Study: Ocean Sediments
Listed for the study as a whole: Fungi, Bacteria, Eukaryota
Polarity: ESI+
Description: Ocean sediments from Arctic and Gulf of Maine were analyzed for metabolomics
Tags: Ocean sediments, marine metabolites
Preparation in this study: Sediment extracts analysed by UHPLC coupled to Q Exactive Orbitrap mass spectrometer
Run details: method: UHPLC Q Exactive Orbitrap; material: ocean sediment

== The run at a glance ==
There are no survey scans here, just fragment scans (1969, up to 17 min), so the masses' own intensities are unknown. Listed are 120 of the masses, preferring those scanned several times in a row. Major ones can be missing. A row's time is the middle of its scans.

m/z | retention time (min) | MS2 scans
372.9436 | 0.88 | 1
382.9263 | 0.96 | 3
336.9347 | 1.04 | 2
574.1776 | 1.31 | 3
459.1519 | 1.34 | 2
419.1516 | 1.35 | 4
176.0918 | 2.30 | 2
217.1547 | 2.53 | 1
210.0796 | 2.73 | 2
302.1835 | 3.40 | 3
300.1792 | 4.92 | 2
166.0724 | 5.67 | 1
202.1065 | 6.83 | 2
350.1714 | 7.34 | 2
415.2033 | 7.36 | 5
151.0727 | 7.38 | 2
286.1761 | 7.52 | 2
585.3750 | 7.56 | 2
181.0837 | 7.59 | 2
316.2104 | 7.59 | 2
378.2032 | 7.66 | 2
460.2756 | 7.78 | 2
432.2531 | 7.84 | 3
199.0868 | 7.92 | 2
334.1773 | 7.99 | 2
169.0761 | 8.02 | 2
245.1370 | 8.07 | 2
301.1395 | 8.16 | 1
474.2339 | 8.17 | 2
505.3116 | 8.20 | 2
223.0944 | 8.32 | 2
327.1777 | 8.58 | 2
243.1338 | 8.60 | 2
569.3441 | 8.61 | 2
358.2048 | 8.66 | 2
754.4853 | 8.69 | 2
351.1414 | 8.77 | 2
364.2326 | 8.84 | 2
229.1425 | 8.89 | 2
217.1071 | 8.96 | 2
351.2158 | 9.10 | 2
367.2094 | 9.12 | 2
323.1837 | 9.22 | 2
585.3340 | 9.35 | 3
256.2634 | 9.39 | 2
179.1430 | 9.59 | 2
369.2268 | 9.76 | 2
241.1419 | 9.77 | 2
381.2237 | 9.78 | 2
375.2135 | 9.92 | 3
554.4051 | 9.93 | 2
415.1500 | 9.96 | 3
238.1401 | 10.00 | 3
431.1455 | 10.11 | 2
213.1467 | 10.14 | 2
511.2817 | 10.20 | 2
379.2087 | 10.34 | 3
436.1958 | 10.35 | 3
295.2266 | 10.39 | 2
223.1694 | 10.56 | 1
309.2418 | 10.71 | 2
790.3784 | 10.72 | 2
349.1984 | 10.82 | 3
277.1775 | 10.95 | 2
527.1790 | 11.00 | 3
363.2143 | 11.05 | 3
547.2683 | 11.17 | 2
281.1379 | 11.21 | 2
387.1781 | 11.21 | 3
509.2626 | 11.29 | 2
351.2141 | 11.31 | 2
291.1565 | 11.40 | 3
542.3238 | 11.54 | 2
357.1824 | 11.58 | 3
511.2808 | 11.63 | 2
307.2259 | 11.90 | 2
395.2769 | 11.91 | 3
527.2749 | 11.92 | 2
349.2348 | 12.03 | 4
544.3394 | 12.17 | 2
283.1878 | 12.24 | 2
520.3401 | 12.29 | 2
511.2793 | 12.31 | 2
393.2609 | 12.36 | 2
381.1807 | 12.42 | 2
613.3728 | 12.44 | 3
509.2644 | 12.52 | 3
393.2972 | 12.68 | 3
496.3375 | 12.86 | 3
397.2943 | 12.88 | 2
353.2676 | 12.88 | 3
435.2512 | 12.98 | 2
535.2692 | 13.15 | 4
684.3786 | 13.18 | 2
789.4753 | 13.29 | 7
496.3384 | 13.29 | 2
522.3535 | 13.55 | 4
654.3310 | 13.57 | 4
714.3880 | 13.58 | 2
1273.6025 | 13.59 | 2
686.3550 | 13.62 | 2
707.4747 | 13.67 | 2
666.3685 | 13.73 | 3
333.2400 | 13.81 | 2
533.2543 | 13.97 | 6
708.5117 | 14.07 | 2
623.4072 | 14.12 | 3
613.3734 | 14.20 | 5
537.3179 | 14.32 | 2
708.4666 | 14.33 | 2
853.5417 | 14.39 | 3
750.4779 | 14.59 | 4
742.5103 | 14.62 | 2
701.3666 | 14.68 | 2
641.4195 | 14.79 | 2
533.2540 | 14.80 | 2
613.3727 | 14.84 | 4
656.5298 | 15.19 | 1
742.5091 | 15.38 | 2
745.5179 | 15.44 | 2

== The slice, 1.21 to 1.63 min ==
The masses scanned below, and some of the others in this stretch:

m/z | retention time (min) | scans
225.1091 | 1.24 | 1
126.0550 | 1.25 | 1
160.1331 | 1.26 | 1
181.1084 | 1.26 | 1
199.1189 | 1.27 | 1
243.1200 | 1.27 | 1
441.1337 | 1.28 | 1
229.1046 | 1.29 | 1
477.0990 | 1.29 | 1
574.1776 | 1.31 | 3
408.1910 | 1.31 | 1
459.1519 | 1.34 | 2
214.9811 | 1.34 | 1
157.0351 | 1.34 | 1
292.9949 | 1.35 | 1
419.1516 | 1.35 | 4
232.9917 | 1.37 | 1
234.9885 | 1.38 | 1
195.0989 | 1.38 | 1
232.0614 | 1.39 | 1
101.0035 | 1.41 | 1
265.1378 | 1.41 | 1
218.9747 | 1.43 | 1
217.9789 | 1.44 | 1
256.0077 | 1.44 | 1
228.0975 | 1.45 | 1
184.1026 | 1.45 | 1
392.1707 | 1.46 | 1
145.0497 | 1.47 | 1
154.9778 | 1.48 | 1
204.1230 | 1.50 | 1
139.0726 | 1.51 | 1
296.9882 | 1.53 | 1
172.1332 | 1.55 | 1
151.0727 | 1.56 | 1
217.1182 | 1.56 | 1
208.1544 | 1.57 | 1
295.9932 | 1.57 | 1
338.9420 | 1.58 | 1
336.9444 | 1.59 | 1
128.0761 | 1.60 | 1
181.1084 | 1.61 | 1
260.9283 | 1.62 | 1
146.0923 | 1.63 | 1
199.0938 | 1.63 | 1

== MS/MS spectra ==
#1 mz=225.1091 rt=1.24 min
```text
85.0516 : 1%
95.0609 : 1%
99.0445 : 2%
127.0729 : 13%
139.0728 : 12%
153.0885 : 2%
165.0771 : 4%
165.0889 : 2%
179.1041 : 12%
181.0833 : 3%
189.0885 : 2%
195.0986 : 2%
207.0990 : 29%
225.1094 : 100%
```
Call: Mass differences fit H2O to 207.0990, CH2O2 to 179.1041. Small ions: 99.0445 C5H7O2+.

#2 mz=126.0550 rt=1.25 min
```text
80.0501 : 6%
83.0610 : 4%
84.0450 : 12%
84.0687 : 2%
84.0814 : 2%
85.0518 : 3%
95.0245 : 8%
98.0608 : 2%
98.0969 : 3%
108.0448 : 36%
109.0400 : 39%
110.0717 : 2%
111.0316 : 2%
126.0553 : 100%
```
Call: Likely formula C6H7NO2 ([M+H]+, ion C6H8NO2+). Confidence 0.97.
Peaks: 80.0501: C5H6N+ (CH2O2 lost) | 84.0450: C4H6NO+ (C2H2O lost) | 98.0608: C5H8NO+ (CO lost) | 108.0448: C6H6NO+ (H2O lost) | 126.0553: C6H8NO2+ precursor

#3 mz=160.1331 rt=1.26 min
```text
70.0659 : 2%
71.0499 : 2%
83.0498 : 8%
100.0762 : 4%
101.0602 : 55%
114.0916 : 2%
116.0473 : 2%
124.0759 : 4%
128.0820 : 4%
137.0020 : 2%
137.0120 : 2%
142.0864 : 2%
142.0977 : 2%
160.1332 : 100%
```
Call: The ion is C8H18NO2+. Confidence 1.00.
Peaks: 83.0498: C5H7O+ | 100.0762: C5H10NO+ (C3H8O lost) | 101.0602: C5H9O2+ (C3H9N lost) | 160.1332: C8H18NO2+ precursor
Possible structures for C8H18NO2 [M]+ (probability): (2-hydroxy-4-oxopentyl)-trimethylazanium, CC(=O)CC(O)C[N+](C)(C)C: 46% | not listed: 54%

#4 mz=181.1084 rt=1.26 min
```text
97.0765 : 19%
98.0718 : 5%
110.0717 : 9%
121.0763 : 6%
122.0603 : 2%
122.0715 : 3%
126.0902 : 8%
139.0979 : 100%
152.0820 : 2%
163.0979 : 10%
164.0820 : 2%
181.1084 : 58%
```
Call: The ion is C8H13N4O+. Confidence 1.00.
Peaks: 97.0765: C5H9N2+ (C3H4N2O lost) | 98.0718: C4H8N3+ (C4H5NO lost) | 110.0717: C5H8N3+ (C3H5NO lost) | 121.0763: C7H9N2+ (CH4N2O lost) | 139.0979: C6H11N4+ (C2H2O lost) | 163.0979: C8H11N4+ (H2O lost) | 181.1084: C8H13N4O+ precursor

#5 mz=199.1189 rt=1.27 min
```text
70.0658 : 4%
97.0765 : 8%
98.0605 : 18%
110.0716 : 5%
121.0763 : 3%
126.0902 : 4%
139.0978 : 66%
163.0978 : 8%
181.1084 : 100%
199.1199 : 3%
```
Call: The ion is C8H15N4O2+. Confidence 1.00.
Peaks: 70.0658: C4H8N+ | 97.0765: C5H9N2+ | 98.0605: C5H8NO+ | 110.0716: C5H8N3+ (C3H7NO2 lost) | 139.0978: C6H11N4+ (C2H4O2 lost) | 163.0978: C8H11N4+ (2 H2O lost) | 181.1084: C8H13N4O+ (H2O lost) | 199.1199: C8H15N4O2+ precursor

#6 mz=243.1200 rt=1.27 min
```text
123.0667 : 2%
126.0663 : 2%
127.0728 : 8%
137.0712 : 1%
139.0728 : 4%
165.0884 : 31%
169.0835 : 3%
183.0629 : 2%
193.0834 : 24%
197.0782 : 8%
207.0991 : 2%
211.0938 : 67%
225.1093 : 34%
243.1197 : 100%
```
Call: Formula C8H14N6O3 ([M+H]+), rings plus double bonds: 5. No structure assigned.
Peaks: 165.0884: C6H9N6+ (C2H6O3 lost) | 193.0834: C7H9N6O+ | 197.0782: C6H9N6O2+ (C2H6O lost) | 211.0938: C7H11N6O2+ (CH4O lost) | 225.1093: C8H13N6O2+ (H2O lost) | 243.1197: C8H15N6O3+ precursor

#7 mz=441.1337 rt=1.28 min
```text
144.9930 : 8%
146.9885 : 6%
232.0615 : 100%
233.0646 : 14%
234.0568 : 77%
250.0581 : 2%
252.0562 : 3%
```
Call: Best ion formula, uncertain: C14H30N2NaO8S2+. Confidence 0.86. Class: Oxazinanes.
Peaks: 144.9930: C3H6NaO3S+

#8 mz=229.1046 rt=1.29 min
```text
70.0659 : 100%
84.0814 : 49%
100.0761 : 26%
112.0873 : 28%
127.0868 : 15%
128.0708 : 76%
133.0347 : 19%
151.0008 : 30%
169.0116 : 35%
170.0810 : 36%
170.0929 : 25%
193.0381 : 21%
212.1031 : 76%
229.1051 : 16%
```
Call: Small ions: 170.0929 C7H12N3O2+, 127.0868 C6H11N2O+, 112.0873 C5H10N3+, 100.0761 C5H10NO+, 84.0814 C5H10N+.

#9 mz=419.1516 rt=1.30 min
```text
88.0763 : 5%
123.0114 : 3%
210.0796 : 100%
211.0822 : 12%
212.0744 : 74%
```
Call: The ion is C14H31N2O8S2+. Confidence 0.97. Class: Oxazinanes.
Peaks: 88.0763: C4H10NO+ | 210.0796: C7H16NO4S+ | 212.0744: C10H14NO2S+

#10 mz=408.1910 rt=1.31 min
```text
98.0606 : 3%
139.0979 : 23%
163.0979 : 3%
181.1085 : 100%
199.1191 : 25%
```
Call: Small ions: 139.0979 C6H11N4+. Formula candidates: C15H30N5O6S+, score 0.24.

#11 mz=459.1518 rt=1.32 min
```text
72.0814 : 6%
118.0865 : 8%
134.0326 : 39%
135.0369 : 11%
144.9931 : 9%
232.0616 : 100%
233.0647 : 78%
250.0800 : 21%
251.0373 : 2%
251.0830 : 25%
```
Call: Small ions: 118.0865 C5H12NO2+, 72.0814 C4H10N+.

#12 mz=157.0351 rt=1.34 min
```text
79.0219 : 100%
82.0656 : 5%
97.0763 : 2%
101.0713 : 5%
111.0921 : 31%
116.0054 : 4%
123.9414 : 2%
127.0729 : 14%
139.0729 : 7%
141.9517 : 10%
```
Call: Best ion formula, uncertain: C4H13O2S2+. The call may need more than this one scan. Confidence 0.83.
Peaks: 79.0219: C2H7OS+ (C2H6OS lost)

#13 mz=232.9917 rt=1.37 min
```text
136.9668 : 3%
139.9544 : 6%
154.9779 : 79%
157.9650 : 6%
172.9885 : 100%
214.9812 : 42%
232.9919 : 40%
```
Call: Likely inorganic or metal-containing ion. Confidence 0.80.

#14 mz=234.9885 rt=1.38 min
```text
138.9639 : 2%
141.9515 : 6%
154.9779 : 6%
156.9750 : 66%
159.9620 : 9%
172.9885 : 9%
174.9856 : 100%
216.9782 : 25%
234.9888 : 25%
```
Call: Mass differences fit H2O to 216.9782. Formula candidates: C5H8NaO7S+, score 0.14.

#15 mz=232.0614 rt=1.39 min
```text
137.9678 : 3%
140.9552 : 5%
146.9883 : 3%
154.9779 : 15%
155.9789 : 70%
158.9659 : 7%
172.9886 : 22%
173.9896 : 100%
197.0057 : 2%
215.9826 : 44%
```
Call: The ion is C7H15NNaO4S+. This scan alone may not settle the call. Some main peaks are unassigned, so the spectrum may be mixed.

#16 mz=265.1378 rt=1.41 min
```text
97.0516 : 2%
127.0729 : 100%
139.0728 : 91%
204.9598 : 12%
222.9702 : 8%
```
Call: Tentatively Nc1nc(N)nc(NCNc2nc(N)nc(N)n2)n1 or a related isomer (C7H12N12, [M+H]+). Confidence 0.51.
Possible structures for C7H12N12 [M+H]+ (probability): Nc1nc(N)nc(NCNc2nc(N)nc(N)n2)n1: 42% | not listed: 58%

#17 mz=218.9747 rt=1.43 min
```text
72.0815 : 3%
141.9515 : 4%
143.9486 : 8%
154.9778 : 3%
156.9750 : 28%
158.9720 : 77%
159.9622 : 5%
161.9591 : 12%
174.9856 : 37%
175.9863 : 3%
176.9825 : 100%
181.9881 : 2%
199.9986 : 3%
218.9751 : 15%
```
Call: Likely inorganic or metal-containing ion. Confidence 0.80.

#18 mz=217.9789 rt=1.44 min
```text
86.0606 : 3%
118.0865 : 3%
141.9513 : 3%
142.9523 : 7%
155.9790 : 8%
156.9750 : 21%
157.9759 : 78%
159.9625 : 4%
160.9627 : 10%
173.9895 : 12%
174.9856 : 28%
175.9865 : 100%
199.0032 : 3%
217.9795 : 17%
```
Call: Likely inorganic or metal-containing ion. Confidence 0.80.

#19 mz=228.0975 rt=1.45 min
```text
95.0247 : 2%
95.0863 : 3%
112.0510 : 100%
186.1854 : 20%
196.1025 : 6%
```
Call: Likely Deoxycytidine, N=c1ccn(C2CC(O)C(CO)O2)c(O)n1 (C9H13N3O4, [M+H]+). Confidence 0.78. Class: Pyrimidine nucleosides.
Peaks: 112.0510: C4H6N3O+ (piece *n1ccc(=N)nc1O)
Possible structures for C9H13N3O4 [M+H]+ (probability): Deoxycytidine, N=c1ccn(C2CC(O)C(CO)O2)c(O)n1: 78% | not listed: 22%

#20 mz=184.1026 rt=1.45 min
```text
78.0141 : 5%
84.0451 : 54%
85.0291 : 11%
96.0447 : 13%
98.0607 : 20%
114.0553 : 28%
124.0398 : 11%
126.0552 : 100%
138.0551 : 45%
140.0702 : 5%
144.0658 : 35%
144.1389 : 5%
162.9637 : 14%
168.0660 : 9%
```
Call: No annotation.

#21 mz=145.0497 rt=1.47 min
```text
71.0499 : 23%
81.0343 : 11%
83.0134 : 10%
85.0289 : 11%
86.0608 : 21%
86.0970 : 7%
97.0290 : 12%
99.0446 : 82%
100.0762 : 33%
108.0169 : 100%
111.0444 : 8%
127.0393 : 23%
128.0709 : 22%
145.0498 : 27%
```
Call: The ion is C6H9O4+.

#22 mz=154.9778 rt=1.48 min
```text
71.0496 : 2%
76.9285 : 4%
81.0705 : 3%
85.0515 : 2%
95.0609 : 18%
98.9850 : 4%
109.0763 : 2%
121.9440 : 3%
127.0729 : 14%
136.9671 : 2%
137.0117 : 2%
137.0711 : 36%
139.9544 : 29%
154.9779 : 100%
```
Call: No confident match or formula.

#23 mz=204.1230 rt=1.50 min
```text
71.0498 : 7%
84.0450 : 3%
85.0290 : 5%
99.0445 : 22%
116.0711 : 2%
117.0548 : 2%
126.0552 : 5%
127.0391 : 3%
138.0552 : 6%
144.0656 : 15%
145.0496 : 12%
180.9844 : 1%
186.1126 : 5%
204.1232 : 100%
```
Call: Mass differences fit H2O to 186.1126, C3H9N to 145.0496. Small ions: 145.0496 C6H9O4+, 144.0656 C6H10NO3+, 117.0548 C5H9O3+, 116.0711 C5H10NO2+, 99.0445 C5H7O2+, 85.0290 C4H5O2+, 84.0450 C4H6NO+.

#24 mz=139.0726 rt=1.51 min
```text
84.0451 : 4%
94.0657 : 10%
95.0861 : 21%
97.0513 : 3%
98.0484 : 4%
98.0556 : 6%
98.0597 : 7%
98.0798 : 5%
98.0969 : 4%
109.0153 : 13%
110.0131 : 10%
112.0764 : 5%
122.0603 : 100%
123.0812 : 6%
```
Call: Best ion formula, uncertain: C4H7N6+. Possibly formed in the source. Some main peaks are unassigned, so the spectrum may be mixed.

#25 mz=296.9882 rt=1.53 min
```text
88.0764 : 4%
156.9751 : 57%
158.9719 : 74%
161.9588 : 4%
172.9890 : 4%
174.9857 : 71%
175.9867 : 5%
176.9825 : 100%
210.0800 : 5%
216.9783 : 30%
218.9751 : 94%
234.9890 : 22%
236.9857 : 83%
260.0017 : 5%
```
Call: Likely inorganic or metal-containing ion. Confidence 0.80.

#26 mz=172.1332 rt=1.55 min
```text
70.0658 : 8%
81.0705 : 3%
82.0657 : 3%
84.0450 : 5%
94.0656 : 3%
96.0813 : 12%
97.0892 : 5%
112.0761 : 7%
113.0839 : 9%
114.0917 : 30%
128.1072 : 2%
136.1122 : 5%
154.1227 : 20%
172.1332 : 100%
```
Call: The ion is C9H18NO2+. Confidence 0.99.
Peaks: 70.0658: C4H8N+ | 81.0705: C6H9+ (C3H9NO2 lost) | 82.0657: C5H8N+ (C4H10O2 lost) | 84.0450: C4H6NO+ (C5H12O lost) | 94.0656: C6H8N+ | 96.0813: C6H10N+ (C3H8O2 lost) | 112.0761: C6H10NO+ (C3H8O lost) | 114.0917: C6H12NO+ (C3H6O lost) | 128.1072: C7H14NO+ (C2H4O lost) | 136.1122: C9H14N+ (2 H2O lost) | 154.1227: C9H16NO+ (H2O lost) | 172.1332: C9H18NO2+ precursor

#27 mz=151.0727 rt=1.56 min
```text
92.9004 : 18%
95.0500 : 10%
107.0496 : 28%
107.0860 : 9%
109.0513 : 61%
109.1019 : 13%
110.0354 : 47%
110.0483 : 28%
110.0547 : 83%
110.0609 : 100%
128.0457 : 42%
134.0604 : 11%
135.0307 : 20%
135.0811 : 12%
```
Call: Best ion formula, uncertain: C5H7N6+. This scan alone may not settle the call. Some main peaks are unassigned, so the spectrum may be mixed.

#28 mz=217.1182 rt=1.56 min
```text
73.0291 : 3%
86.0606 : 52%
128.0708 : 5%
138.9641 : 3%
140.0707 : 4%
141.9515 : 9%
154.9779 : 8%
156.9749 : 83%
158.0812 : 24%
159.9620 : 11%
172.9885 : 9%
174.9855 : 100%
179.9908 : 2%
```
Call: The ion is C9H17N2O4+. Some main peaks are unassigned, so the spectrum may be mixed.

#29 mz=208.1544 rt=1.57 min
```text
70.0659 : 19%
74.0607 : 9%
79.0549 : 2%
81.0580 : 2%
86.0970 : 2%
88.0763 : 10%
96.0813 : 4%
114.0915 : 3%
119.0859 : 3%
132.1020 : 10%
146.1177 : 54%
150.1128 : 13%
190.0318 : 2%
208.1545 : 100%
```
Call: The ion is C9H22NO4+. Confidence 1.00.
Peaks: 70.0659: C4H8N+ | 74.0607: C3H8NO+ | 86.0970: C5H12N+ | 88.0763: C4H10NO+ | 96.0813: C6H10N+ | 114.0915: C6H12NO+ | 119.0859: C9H11+ | 132.1020: C6H14NO2+ (C3H8O2 lost) | 146.1177: C7H16NO2+ (C2H6O2 lost) | 150.1128: C6H16NO3+ (C3H6O lost) | 208.1545: C9H22NO4+ precursor
Possible structures for C9H22NO4 [M]+ (probability): tris(2-hydroxyethyl)-(2-hydroxypropyl)azanium, CC(O)C[N+](CCO)(CCO)CCO: 19% | not listed: 81%

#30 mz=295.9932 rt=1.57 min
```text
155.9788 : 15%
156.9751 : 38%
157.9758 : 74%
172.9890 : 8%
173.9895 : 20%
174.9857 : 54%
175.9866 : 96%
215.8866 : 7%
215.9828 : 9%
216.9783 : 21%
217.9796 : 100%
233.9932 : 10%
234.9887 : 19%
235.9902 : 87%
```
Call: Likely inorganic or metal-containing ion. Confidence 0.80.

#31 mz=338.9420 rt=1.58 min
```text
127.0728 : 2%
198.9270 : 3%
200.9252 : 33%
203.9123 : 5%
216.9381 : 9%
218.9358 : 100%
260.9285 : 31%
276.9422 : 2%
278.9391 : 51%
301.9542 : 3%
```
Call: Likely inorganic or metal-containing ion. Confidence 0.80.

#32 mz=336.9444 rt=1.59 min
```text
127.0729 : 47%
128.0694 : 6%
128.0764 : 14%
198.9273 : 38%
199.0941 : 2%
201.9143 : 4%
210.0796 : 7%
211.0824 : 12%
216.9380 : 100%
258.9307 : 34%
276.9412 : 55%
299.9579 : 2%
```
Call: Likely inorganic or metal-containing ion. Confidence 0.80.

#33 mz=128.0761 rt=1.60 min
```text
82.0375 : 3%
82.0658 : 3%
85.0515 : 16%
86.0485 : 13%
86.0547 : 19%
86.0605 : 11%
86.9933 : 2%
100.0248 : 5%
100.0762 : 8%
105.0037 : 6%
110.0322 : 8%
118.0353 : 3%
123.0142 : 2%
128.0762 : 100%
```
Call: Unassigned.

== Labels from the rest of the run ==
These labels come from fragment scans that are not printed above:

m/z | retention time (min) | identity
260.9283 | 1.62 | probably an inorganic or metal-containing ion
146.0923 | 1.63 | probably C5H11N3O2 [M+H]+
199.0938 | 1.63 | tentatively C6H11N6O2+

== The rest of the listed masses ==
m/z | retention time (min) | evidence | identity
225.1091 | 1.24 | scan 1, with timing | probably [M+H-H2O]+ of the molecule that gives 243.1200 (C8H14N6O3)
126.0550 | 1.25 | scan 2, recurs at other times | probably C6H7NO2 [M+H]+ (perhaps background, or a peak's tail)
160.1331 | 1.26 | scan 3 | C8H18NO2+
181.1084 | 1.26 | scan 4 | C8H13N4O+
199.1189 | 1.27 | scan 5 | C8H15N4O2+
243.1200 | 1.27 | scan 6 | probably C8H14N6O3 [M+H]+
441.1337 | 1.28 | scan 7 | tentatively C14H30N2NaO8S2+
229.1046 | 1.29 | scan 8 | not assigned
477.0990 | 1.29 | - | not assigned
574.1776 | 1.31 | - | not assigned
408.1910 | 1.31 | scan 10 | not assigned
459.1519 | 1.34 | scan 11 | not assigned
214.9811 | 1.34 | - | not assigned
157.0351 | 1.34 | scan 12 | tentatively C4H13O2S2+
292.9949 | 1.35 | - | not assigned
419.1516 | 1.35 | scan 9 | C14H31N2O8S2+
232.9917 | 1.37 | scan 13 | probably an inorganic or metal-containing ion
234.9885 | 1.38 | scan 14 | not assigned
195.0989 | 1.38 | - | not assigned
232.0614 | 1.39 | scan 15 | probably C7H15NNaO4S+ (the spectrum may be mixed)
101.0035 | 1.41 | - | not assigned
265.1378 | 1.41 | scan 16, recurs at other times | tentatively Nc1nc(N)nc(NCNc2nc(N)nc(N)n2)n1 or an isomer, C7H12N12 [M+H]+, usually a lab contaminant (perhaps background, or a peak's tail)
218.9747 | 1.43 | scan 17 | probably an inorganic or metal-containing ion
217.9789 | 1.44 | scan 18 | probably an inorganic or metal-containing ion
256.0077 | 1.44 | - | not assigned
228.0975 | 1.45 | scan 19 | likely Deoxycytidine, C9H13N3O4 [M+H]+
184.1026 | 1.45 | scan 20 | not assigned
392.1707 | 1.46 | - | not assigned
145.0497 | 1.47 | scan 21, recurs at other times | probably C6H9O4+ (perhaps background, or a peak's tail)
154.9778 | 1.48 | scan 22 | not assigned
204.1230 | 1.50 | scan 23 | not assigned
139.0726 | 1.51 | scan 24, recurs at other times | tentatively C4H7N6+ (the spectrum may be mixed) (perhaps background, or a peak's tail)
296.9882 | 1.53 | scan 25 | probably an inorganic or metal-containing ion
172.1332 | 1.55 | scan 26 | C9H18NO2+
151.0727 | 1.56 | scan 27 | tentatively C5H7N6+ (the spectrum may be mixed)
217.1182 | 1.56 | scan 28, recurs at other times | probably C9H17N2O4+ (the spectrum may be mixed) (perhaps background, or a peak's tail)
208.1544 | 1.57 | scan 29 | C9H22NO4+
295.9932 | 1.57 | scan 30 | probably an inorganic or metal-containing ion
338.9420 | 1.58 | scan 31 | probably an inorganic or metal-containing ion
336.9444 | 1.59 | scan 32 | probably an inorganic or metal-containing ion
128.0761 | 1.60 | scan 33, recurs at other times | not assigned (perhaps background, or a peak's tail)
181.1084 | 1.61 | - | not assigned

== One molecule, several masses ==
- At 1.27 min, 2 masses probably come from one molecule, C8H14N6O3: 243.1200 [M+H]+ and 225.1091 [M+H-H2O]+.